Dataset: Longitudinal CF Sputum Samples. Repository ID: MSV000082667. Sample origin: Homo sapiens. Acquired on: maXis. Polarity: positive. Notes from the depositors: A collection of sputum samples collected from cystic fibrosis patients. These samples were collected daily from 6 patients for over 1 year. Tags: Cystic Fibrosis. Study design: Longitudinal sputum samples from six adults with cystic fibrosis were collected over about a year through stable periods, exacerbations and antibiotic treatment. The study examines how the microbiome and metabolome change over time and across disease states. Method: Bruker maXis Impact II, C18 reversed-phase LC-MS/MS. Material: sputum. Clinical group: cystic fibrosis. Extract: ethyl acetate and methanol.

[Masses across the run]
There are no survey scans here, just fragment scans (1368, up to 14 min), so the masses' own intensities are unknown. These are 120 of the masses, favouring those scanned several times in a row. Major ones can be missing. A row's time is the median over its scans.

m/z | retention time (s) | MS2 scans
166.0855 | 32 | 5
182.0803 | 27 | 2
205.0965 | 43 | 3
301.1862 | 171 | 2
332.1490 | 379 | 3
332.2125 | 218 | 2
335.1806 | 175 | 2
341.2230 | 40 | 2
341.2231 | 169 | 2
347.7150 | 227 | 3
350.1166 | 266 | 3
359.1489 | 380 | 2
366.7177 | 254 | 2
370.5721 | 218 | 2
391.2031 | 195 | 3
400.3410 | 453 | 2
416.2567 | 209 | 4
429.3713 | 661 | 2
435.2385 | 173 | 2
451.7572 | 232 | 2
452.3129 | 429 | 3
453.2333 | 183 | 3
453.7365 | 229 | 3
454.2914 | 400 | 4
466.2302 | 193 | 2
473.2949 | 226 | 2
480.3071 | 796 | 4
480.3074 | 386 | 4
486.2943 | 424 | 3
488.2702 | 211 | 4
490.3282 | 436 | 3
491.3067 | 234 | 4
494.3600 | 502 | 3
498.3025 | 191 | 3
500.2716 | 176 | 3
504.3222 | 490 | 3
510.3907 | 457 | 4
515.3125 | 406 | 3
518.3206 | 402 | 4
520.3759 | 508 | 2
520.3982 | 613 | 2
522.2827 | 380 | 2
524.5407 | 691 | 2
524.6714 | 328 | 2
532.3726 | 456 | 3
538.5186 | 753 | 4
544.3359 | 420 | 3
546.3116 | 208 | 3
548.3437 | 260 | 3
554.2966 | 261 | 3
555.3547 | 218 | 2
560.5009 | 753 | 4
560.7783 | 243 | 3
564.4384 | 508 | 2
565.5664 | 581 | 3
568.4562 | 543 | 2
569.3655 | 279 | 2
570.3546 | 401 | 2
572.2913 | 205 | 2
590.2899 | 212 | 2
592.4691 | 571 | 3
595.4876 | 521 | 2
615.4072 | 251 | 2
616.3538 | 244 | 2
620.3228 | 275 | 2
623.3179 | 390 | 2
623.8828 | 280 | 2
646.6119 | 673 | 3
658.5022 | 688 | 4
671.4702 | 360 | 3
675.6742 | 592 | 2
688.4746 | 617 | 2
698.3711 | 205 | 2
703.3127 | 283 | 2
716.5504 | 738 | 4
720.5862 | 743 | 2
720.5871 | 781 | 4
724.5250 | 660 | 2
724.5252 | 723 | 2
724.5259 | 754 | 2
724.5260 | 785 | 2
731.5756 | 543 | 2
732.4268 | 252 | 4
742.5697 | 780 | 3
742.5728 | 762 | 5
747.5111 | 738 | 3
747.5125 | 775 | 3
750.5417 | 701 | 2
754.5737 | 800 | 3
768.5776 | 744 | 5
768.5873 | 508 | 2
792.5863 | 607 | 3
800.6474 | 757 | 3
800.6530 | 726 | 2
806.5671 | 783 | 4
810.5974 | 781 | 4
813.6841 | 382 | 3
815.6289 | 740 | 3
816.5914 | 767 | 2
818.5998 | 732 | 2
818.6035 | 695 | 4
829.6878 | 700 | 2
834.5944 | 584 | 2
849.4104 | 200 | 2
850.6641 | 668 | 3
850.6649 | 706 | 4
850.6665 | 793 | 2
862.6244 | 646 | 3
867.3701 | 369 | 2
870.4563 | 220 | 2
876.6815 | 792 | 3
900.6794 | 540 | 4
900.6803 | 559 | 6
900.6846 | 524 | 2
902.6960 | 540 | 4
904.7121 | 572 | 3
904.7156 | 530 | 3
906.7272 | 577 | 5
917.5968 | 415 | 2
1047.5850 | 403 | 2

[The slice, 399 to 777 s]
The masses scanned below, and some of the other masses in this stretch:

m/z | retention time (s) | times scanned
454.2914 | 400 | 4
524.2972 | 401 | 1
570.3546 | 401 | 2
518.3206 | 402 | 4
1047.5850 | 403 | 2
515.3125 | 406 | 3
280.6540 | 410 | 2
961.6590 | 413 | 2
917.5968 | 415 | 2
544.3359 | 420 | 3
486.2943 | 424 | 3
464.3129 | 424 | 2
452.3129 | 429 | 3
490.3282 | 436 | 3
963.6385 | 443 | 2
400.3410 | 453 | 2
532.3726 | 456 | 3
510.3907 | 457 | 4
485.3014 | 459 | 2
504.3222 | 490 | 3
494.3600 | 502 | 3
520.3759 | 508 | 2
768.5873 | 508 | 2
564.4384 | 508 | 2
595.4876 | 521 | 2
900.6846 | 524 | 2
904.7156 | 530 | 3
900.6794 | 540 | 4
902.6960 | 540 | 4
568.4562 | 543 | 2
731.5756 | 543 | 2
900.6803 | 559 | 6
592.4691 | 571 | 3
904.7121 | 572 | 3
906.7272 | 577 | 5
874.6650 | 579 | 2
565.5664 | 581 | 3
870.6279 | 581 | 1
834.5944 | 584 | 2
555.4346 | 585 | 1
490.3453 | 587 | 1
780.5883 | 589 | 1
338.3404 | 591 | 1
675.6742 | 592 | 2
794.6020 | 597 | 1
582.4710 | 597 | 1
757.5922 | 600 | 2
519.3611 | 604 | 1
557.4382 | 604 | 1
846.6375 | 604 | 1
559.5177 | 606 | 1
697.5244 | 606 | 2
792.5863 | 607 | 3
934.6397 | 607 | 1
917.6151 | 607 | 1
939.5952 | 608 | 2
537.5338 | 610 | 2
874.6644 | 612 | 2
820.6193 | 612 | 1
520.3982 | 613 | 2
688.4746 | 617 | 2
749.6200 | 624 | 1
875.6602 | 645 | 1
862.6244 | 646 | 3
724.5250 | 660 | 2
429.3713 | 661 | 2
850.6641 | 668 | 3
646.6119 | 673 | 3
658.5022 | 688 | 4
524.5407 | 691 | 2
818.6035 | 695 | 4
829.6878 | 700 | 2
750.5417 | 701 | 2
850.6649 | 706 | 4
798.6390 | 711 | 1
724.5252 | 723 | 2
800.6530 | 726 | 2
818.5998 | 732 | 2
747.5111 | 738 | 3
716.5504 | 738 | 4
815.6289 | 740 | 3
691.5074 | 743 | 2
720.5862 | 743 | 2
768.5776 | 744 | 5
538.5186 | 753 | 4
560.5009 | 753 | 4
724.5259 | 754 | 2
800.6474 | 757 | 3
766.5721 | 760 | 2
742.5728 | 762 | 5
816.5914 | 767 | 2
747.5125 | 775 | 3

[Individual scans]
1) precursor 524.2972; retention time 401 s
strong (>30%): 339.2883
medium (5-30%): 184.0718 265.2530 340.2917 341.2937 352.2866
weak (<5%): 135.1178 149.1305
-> Composition C24H47NO9P+; not identified further.
Assigned peaks: 149.1305: C11H17+; 339.2883: C21H39O3+

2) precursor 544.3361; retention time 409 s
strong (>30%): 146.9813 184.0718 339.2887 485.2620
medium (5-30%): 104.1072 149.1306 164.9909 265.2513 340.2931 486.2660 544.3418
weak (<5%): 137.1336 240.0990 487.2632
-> Composition C26H52NNaO7P+; not identified further.
Assigned peaks: 104.1072: C5H14NO+; 146.9813: C2H5NaO4P+; 149.1306: C11H17+; 164.9909: C2H7NaO5P+; 265.2513: C18H33O+; 339.2887: C21H39O3+; 485.2620: C23H43NaO7P+ (loss of C3H9N)

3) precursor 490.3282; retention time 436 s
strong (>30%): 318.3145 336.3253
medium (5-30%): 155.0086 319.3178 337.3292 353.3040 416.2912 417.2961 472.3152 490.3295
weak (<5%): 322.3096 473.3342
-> Ion C25H49NO6P+, likely [M+H]+ of C25H48NO6P; structure open. Class: Glycerophospholipids.
Assigned peaks: 155.0086: C3H8O5P+; 318.3145: C22H40N+; 322.3096: C21H40NO+; 336.3253: C22H42NO+; 353.3040: C22H41O3+; 416.2912: C22H43NO4P+ (loss of C3H6O2); 472.3152: C25H47NO5P+ (loss of H2O); 490.3295: C25H49NO6P+ (precursor)
Candidates for C25H48NO6P [M+H]+, with the chance of each: CCC=CCC=CCC=CCCCCCCCCCCNCCOP(=O)(O)OCC(O)CO (in silico) (6%); CCCCCCCCC=CCCCCCCCCC#COCC(O)COP(=O)(O)OCCN (4%); not listed (90%)

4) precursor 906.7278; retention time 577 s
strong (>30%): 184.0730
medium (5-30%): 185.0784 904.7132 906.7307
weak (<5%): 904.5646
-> Ion C54H101NO7P+, likely [M+H]+ of C54H100NO7P; structure open.

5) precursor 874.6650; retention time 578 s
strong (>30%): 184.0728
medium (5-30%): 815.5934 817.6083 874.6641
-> A weak lead: PC O-44:7, C52H92NO7P, [M+H]+. This scan alone may not settle the call.
Assigned peaks: 815.5934: C49H84O7P+ (loss of C3H9N); 817.6083: C49H86O7P+ (loss of C3H7N); 874.6641: C52H93NO7P+ (precursor)

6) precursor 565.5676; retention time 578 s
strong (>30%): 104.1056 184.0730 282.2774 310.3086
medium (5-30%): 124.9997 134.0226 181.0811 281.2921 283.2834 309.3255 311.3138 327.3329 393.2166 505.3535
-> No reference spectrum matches. No formula scored well. Low-mass fragments fit 104.1056 C5H14NO+. Possible markers: 104.1056 (choline).

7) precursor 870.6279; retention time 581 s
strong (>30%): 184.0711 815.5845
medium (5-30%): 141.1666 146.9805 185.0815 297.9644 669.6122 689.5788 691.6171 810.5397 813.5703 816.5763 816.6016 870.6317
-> A weak lead: PC 44:7, C52H90NO8P, [M+H-H2O]+. This scan alone may not settle the call.
Assigned peaks: 185.0815: C12H11NO+•; 669.6122: C45H81O3+; 813.5703: C49H82O7P+ (loss of C3H7N); 815.5845: C49H84O7P+ (loss of C3H5N); 816.6016: C52H83NO4P+ (loss of 3 H2O); 870.6317: C52H89NO7P+ (precursor)

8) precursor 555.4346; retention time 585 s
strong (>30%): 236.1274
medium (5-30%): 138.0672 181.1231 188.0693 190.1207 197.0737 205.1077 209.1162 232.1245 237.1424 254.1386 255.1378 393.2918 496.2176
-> Best ion formula, uncertain: C31H59N2O6+. Another ion of the same compound would help confirm this.
Assigned peaks: 188.0693: C11H10NO2+; 190.1207: C12H16NO+; 209.1162: C12H17O3+; 236.1274: C13H18NO3+; 237.1424: C9H21N2O5+; 254.1386: C13H20NO4+; 255.1378: C17H19O2+; 393.2918: C19H41N2O6+

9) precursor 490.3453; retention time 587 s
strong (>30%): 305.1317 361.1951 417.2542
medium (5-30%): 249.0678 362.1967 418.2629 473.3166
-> Best ion formula, uncertain: C29H49NO3P+.

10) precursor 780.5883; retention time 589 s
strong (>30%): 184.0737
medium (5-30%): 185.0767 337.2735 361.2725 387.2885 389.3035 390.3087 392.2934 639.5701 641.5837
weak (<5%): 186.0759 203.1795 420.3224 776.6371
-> Best ion formula, uncertain: C45H83NO7P+.
Assigned peaks: 203.1795: C15H23+; 337.2735: C21H37O3+; 361.2725: C23H37O3+; 387.2885: C25H39O3+; 389.3035: C25H41O3+; 392.2934: C27H38NO+; 639.5701: C43H75O3+; 641.5837: C43H77O3+

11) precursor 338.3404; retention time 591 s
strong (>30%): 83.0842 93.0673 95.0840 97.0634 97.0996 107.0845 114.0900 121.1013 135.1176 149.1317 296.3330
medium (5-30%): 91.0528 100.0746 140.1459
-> Ion C22H44NO+, likely [M+H]+ of C22H43NO; structure open.
Assigned peaks: 83.0842: C6H11+; 91.0528: C7H7+; 95.0840: C7H11+; 97.0634: C6H9O+; 97.0996: C7H13+; 100.0746: C5H10NO+; 107.0845: C8H11+; 114.0900: C6H12NO+; 121.1013: C9H13+; 149.1317: C11H17+

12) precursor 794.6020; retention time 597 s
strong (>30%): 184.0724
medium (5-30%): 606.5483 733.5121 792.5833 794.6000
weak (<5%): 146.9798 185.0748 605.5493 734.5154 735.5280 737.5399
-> A weak lead: PC O-38:5, C46H84NO7P, [M+H]+. This scan alone may not settle the call.
Assigned peaks: 735.5280: C43H76O7P+ (loss of C3H9N); 737.5399: C43H78O7P+ (loss of C3H7N); 794.6000: C46H85NO7P+ (precursor)

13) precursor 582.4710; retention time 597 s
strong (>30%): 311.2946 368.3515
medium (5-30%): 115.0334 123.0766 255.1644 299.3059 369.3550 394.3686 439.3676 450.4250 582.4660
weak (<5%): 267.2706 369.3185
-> Best ion formula, uncertain: C34H64NO6+. This scan alone may not settle the call.
Assigned peaks: 311.2946: C20H39O2+; 368.3515: C23H46NO2+; 450.4250: C29H56NO2+; 582.4660: C34H64NO6+ (precursor)

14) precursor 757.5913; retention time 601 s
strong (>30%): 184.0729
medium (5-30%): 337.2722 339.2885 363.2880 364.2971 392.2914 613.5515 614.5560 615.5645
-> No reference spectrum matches. Formula candidates: C42H81N2O9+ 0.11.

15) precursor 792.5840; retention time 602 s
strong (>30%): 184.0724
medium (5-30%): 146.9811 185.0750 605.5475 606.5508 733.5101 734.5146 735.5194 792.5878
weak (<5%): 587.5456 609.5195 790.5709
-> Best ion formula, uncertain: C46H83NO7P+. This scan alone may not settle the call.
Assigned peaks: 605.5475: C39H73O4+; 606.5508: C35H77NO4P+; 733.5101: C43H74O7P+ (loss of C3H9N); 792.5878: C46H83NO7P+ (precursor)

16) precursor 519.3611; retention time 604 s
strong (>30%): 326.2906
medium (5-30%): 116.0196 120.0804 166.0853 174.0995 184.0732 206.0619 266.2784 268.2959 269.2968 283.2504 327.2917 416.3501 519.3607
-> Ion C30H51N2O3S+, likely [M+H]+ of C30H50N2O3S; structure open. Class: Carboxylic acids and derivatives. This scan alone may not settle the call.
Assigned peaks: 120.0804: C8H10N+; 166.0853: C9H12NO2+; 206.0619: C11H12NOS+; 416.3501: C27H46NO2+; 519.3607: C30H51N2O3S+ (precursor)
Candidates for C30H50N2O3S [M+H]+, with the chance of each: CCCCCCCCC=CCCCCCCCCNC(CS)C(=O)NC(Cc1ccccc1)C(=O)O (in silico) (12%); CCCCCCCCCCCCCCCCCC1NC(C(=O)NC(Cc2ccccc2)C(=O)O)CS1 (in silico) (7%); not listed (81%)

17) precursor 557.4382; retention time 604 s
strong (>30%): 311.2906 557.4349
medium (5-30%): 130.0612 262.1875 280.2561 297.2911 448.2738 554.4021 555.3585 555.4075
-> Best ion formula, uncertain: C30H62NaO7+. Another ion of the same compound would help confirm this.

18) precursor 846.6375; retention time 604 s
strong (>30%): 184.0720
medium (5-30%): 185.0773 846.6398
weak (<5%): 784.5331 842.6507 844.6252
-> A weak lead: PC O-42:7, C50H88NO7P, [M+H]+. This scan alone may not settle the call.

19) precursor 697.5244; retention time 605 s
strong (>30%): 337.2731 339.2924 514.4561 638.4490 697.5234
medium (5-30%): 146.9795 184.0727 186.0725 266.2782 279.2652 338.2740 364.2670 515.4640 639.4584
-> Probably SM 32:1;O2, C37H75N2O6P, as [M+Na]+.
Assigned peaks: 638.4490: C34H66NNaO6P+ (loss of C3H9N); 697.5234: C37H75N2NaO6P+ (precursor)

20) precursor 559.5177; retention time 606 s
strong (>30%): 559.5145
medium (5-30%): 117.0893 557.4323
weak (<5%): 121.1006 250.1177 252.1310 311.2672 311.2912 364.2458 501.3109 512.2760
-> Composition C34H68N2NaO2+; not identified further. Another ion of the same compound would help confirm this.

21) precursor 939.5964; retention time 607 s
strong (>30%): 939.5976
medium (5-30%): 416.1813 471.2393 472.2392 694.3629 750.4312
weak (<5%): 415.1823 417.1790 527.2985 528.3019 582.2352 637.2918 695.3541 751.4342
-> Tentatively CC(C)(C)c1cc(CCC(=O)OCC(CO)(COC(=O)CCc2cc(C(C)(C)C)c(O)c(C(C)(C)C)c2)COC(=O)CCc2cc(C(C)(C)C)c(O)c(C(C)(C)C)c2)cc(C(C)(C)C)c1O (C56H84O10, [M+Na]+). Another ion of the same compound would help confirm this.
Assigned peaks: 416.1813: C23H28O7+•; 417.1790: C28H26NaO2+; 637.2918: C34H46NaO10+; 695.3541: C41H52NaO8+; 939.5976: C56H84NaO10+ (precursor)

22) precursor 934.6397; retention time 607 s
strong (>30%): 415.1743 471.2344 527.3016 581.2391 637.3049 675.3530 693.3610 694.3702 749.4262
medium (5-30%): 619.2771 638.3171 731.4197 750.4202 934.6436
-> Appears at about the same time as scan 21, and the two masses fit one molecule, C56H84O10, as [M+Na]+ there and [M+NH4]+ here. So this ion is probably C56H88NO10+.
Assigned peaks: 415.1743: C23H27O7+; 471.2344: C27H35O7+; 527.3016: C34H41NO4+•; 693.3610: C40H53O10+; 694.3702: C40H54O10+•; 749.4262: C44H61O10+; 750.4202: C43H60NO10+; 934.6436: C56H88NO10+ (precursor)

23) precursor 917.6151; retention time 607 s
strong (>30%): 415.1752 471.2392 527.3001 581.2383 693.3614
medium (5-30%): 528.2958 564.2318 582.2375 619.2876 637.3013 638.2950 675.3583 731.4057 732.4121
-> Comes out with scan 21, and together they fit one molecule, C56H84O10, as [M+Na]+ there and [M+H]+ here. That would make the ion C56H85O10+.
Assigned peaks: 415.1752: C23H27O7+; 527.3001: C31H43O7+; 564.2318: C32H36O9+•; 581.2383: C32H37O10+; 619.2876: C36H43O9+; 637.3013: C36H45O10+; 693.3614: C40H53O10+; 731.4057: C44H59O9+

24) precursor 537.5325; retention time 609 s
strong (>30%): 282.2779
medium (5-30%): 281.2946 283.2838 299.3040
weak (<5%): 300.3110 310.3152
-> [M+H]+ of C34H68N2O2; a weak lead is N-[2-(hexadecanoylamino)ethyl]hexadecanamide, CCCCCCCCCCCCCCCC(=O)NCCNC(=O)CCCCCCCCCCCCCCC or something close to it. Class: Fatty Acyls.
Assigned peaks: 281.2946: C18H37N2+; 282.2779: C18H36NO+; 299.3040: C18H39N2O+

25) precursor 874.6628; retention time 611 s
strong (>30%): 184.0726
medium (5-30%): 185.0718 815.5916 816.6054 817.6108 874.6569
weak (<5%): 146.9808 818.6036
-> A weak lead: PC O-44:7, C52H92NO7P, [M+H]+. This scan alone may not settle the call.
Assigned peaks: 815.5916: C49H84O7P+ (loss of C3H9N); 817.6108: C49H86O7P+ (loss of C3H7N); 818.6036: C48H85NO7P+ (loss of C4H8); 874.6569: C52H93NO7P+ (precursor)

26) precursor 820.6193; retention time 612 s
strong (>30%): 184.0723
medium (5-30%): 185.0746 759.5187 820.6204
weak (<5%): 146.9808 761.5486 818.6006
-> A weak lead: PC O-40:6, C48H86NO7P, [M+H]+. This scan alone may not settle the call.
Assigned peaks: 761.5486: C45H78O7P+ (loss of C3H9N); 820.6204: C48H87NO7P+ (precursor)

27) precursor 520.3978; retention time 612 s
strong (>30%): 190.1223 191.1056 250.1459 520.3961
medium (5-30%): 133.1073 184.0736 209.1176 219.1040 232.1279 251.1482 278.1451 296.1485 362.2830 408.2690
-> Best ion formula, uncertain: C31H54NO5+.

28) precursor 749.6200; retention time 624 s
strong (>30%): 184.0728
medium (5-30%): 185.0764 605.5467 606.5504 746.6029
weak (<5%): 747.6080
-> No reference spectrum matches. Formula candidates: C41H85N2O9+ 0.09.

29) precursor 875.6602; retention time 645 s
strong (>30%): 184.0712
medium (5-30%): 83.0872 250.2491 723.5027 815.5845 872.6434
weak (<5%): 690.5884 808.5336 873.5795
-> Best ion formula, uncertain: C51H92N2O7P+.
Assigned peaks: 723.5027: C40H72N2O7P+; 815.5845: C49H84O7P+ (loss of C2H8N2)

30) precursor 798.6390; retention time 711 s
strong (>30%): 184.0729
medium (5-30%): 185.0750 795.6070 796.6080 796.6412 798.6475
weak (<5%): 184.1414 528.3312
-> Ion C46H89NO7P+, likely [M+H]+ of C46H88NO7P; structure open. Class: Glycerophospholipids. This scan alone may not settle the call.

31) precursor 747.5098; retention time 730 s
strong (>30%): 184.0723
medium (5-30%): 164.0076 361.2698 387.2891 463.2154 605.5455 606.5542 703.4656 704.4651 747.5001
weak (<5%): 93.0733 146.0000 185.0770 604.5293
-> Best ion formula, uncertain: C43H73NO7P+. What was isolated is the M+1 isotope of that ion.

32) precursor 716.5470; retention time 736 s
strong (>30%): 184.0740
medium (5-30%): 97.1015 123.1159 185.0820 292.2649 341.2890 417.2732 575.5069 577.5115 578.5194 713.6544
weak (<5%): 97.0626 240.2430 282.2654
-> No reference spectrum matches. No formula scored well. Low-mass fragments fit 123.1159 C9H15+, 97.1015 C7H13+.

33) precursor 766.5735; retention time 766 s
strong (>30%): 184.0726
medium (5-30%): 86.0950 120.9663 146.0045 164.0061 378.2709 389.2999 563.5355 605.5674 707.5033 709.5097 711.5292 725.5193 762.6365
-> Best ion formula, uncertain: C44H81NO7P+. Class: Glycerophospholipids.
Assigned peaks: 86.0950: C5H12N+; 563.5355: C37H71O3+; 709.5097: C41H74O7P+ (loss of C3H7N); 711.5292: C41H76O7P+ (loss of C3H5N)

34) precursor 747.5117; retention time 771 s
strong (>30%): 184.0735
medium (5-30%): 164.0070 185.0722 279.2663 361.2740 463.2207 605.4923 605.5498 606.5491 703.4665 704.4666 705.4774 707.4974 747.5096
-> Best ion formula, uncertain: C43H73NO7P+. What was isolated is the M+1 isotope of that ion.

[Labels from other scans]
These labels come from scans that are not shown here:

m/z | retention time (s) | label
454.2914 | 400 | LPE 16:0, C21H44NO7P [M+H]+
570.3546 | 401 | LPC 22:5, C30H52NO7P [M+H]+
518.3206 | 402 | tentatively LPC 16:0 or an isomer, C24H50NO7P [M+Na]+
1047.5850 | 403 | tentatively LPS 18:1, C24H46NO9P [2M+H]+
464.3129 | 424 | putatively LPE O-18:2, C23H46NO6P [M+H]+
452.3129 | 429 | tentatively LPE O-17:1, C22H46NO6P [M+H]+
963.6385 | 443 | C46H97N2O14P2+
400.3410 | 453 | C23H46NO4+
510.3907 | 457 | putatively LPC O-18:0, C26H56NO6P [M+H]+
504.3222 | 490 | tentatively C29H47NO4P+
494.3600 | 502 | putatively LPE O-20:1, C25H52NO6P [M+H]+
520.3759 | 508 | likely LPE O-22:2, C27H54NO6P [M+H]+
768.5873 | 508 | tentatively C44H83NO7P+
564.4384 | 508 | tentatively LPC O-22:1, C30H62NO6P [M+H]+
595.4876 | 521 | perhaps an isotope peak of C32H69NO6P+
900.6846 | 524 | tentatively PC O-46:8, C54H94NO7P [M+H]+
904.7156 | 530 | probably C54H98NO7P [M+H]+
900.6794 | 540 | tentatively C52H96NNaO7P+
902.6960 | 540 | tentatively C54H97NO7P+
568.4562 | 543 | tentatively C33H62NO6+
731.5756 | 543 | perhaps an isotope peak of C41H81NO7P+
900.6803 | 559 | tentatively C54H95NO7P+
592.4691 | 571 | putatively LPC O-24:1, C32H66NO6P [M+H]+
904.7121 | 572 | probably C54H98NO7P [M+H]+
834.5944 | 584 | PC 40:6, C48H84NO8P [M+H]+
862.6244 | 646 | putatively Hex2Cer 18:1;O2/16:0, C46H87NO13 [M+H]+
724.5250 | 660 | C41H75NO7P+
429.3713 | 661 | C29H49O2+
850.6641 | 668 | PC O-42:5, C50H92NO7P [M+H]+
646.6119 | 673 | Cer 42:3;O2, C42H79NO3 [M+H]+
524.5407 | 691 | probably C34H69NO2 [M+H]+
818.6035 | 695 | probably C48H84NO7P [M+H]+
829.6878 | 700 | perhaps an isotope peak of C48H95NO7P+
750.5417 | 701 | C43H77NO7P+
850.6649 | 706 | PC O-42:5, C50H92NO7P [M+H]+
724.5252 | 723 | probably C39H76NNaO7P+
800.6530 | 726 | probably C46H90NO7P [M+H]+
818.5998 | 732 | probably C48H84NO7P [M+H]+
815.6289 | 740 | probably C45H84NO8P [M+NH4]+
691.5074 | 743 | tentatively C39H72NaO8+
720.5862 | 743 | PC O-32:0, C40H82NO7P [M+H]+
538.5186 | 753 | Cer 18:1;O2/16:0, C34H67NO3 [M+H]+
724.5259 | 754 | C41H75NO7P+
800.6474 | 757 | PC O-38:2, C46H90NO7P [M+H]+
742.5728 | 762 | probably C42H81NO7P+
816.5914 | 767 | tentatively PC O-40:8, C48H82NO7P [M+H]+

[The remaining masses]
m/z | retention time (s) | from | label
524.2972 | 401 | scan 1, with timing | probably [M+H]+ of the molecule that gives 1047.5850 (tentatively LPS 18:1)
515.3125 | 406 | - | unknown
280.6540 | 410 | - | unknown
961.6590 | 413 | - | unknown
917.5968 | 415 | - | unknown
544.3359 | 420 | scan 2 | C26H52NNaO7P+
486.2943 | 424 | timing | probably [M+Na]+ of the molecule that gives 464.3129 (putatively LPE O-18:2)
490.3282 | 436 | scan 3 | probably C25H48NO6P [M+H]+
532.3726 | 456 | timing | probably [M+Na]+ of the molecule that gives 510.3907 (putatively LPC O-18:0)
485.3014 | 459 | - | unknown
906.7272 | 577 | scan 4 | probably C54H100NO7P [M+H]+
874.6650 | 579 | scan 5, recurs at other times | tentatively PC O-44:7, C52H92NO7P [M+H]+ (perhaps background, or a peak's tail)
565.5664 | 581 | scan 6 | unknown
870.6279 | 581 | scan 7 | tentatively PC 44:7, C52H90NO8P [M+H-H2O]+
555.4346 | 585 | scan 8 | tentatively C31H59N2O6+
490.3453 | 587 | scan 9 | tentatively C29H49NO3P+
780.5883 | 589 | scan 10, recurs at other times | tentatively C45H83NO7P+ (perhaps background, or a peak's tail)
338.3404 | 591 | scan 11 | probably C22H43NO [M+H]+
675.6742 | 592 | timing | probably [2M+H]+ of the molecule that gives 338.3404 (C22H43NO)
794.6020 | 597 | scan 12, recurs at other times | tentatively PC O-38:5, C46H84NO7P [M+H]+ (perhaps background, or a peak's tail)
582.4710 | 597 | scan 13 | tentatively C34H64NO6+
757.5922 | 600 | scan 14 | unknown
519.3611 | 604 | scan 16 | probably C30H50N2O3S [M+H]+
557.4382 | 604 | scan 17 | tentatively C30H62NaO7+
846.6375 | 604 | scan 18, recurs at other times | tentatively PC O-42:7, C50H88NO7P [M+H]+ (perhaps background, or a peak's tail)
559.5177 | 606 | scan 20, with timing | probably [M+Na]+ of the molecule that gives 537.5338 (tentatively N-[2-(hexadecanoylamino)ethyl]hexadecanamide or an isomer), usually a lab contaminant
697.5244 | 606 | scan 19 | likely SM 32:1;O2, C37H75N2O6P [M+Na]+
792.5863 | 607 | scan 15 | tentatively C46H83NO7P+
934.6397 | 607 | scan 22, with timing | probably [M+NH4]+ of the molecule that gives 939.5952 (C56H84O10), usually a lab contaminant
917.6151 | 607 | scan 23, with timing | probably [M+H]+ of the molecule that gives 939.5952 (C56H84O10), usually a lab contaminant
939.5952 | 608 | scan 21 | tentatively CC(C)(C)c1cc(CCC(=O)OCC(CO)(COC(=O)CCc2cc(C(C)(C)C)c(O)c(C(C)(C)C)c2)COC(=O)CCc2cc(C(C)(C)C)c(O)c(C(C)(C)C)c2)cc(C(C)(C)C)c1O, C56H84O10 [M+Na]+, usually a lab contaminant
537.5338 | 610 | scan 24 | tentatively N-[2-(hexadecanoylamino)ethyl]hexadecanamide or an isomer, C34H68N2O2 [M+H]+, usually a lab contaminant
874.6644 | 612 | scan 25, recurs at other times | tentatively PC O-44:7, C52H92NO7P [M+H]+ (perhaps background, or a peak's tail)
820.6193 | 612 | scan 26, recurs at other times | tentatively PC O-40:6, C48H86NO7P [M+H]+ (perhaps background, or a peak's tail)
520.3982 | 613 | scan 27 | tentatively C31H54NO5+
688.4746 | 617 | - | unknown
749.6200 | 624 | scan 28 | unknown
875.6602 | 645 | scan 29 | tentatively C51H92N2O7P+
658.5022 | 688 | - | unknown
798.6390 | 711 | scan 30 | probably C46H88NO7P [M+H]+
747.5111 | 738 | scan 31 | perhaps an isotope peak of C43H73NO7P+
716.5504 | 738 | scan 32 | unknown
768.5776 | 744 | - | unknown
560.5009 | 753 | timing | probably [M+Na]+ of the molecule that gives 538.5186 (Cer 18:1;O2/16:0)
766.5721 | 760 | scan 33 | tentatively C44H81NO7P+
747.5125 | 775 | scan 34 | perhaps an isotope peak of C43H73NO7P+

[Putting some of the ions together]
- At 403 s, 2 masses probably come from one molecule, tentatively LPS 18:1 (C24H46NO9P): 1047.5850 [2M+H]+ and 524.2972 [M+H]+.
- At 424 s, 2 masses probably come from one molecule, putatively LPE O-18:2 (C23H46NO6P): 464.3129 [M+H]+ and 486.2943 [M+Na]+.
- At 457 s, 2 masses probably come from one molecule, putatively LPC O-18:0 (C26H56NO6P): 510.3907 [M+H]+ and 532.3726 [M+Na]+.
- At 591 s, 2 masses probably come from one molecule, C22H43NO: 338.3404 [M+H]+ and 675.6742 [2M+H]+.
- At 608 s, 3 masses probably come from one molecule, tentatively CC(C)(C)c1cc(CCC(=O)OCC(CO)(COC(=O)CCc2cc(C(C)(C)C)c(O)c(C(C)(C)C)c2)COC(=O)CCc2cc(C(C)(C)C)c(O)c(C(C)(C)C)c2)cc(C(C)(C)C)c1O (C56H84O10), usually a lab contaminant: 939.5952 [M+Na]+, 917.6151 [M+H]+ and 934.6397 [M+NH4]+.
- At 610 s, 2 masses probably come from one molecule, tentatively N-[2-(hexadecanoylamino)ethyl]hexadecanamide or an isomer (C34H68N2O2), usually a lab contaminant: 537.5338 [M+H]+ and 559.5177 [M+Na]+.
- At 753 s, 2 masses probably come from one molecule, Cer 18:1;O2/16:0 (C34H67NO3): 538.5186 [M+H]+ and 560.5009 [M+Na]+.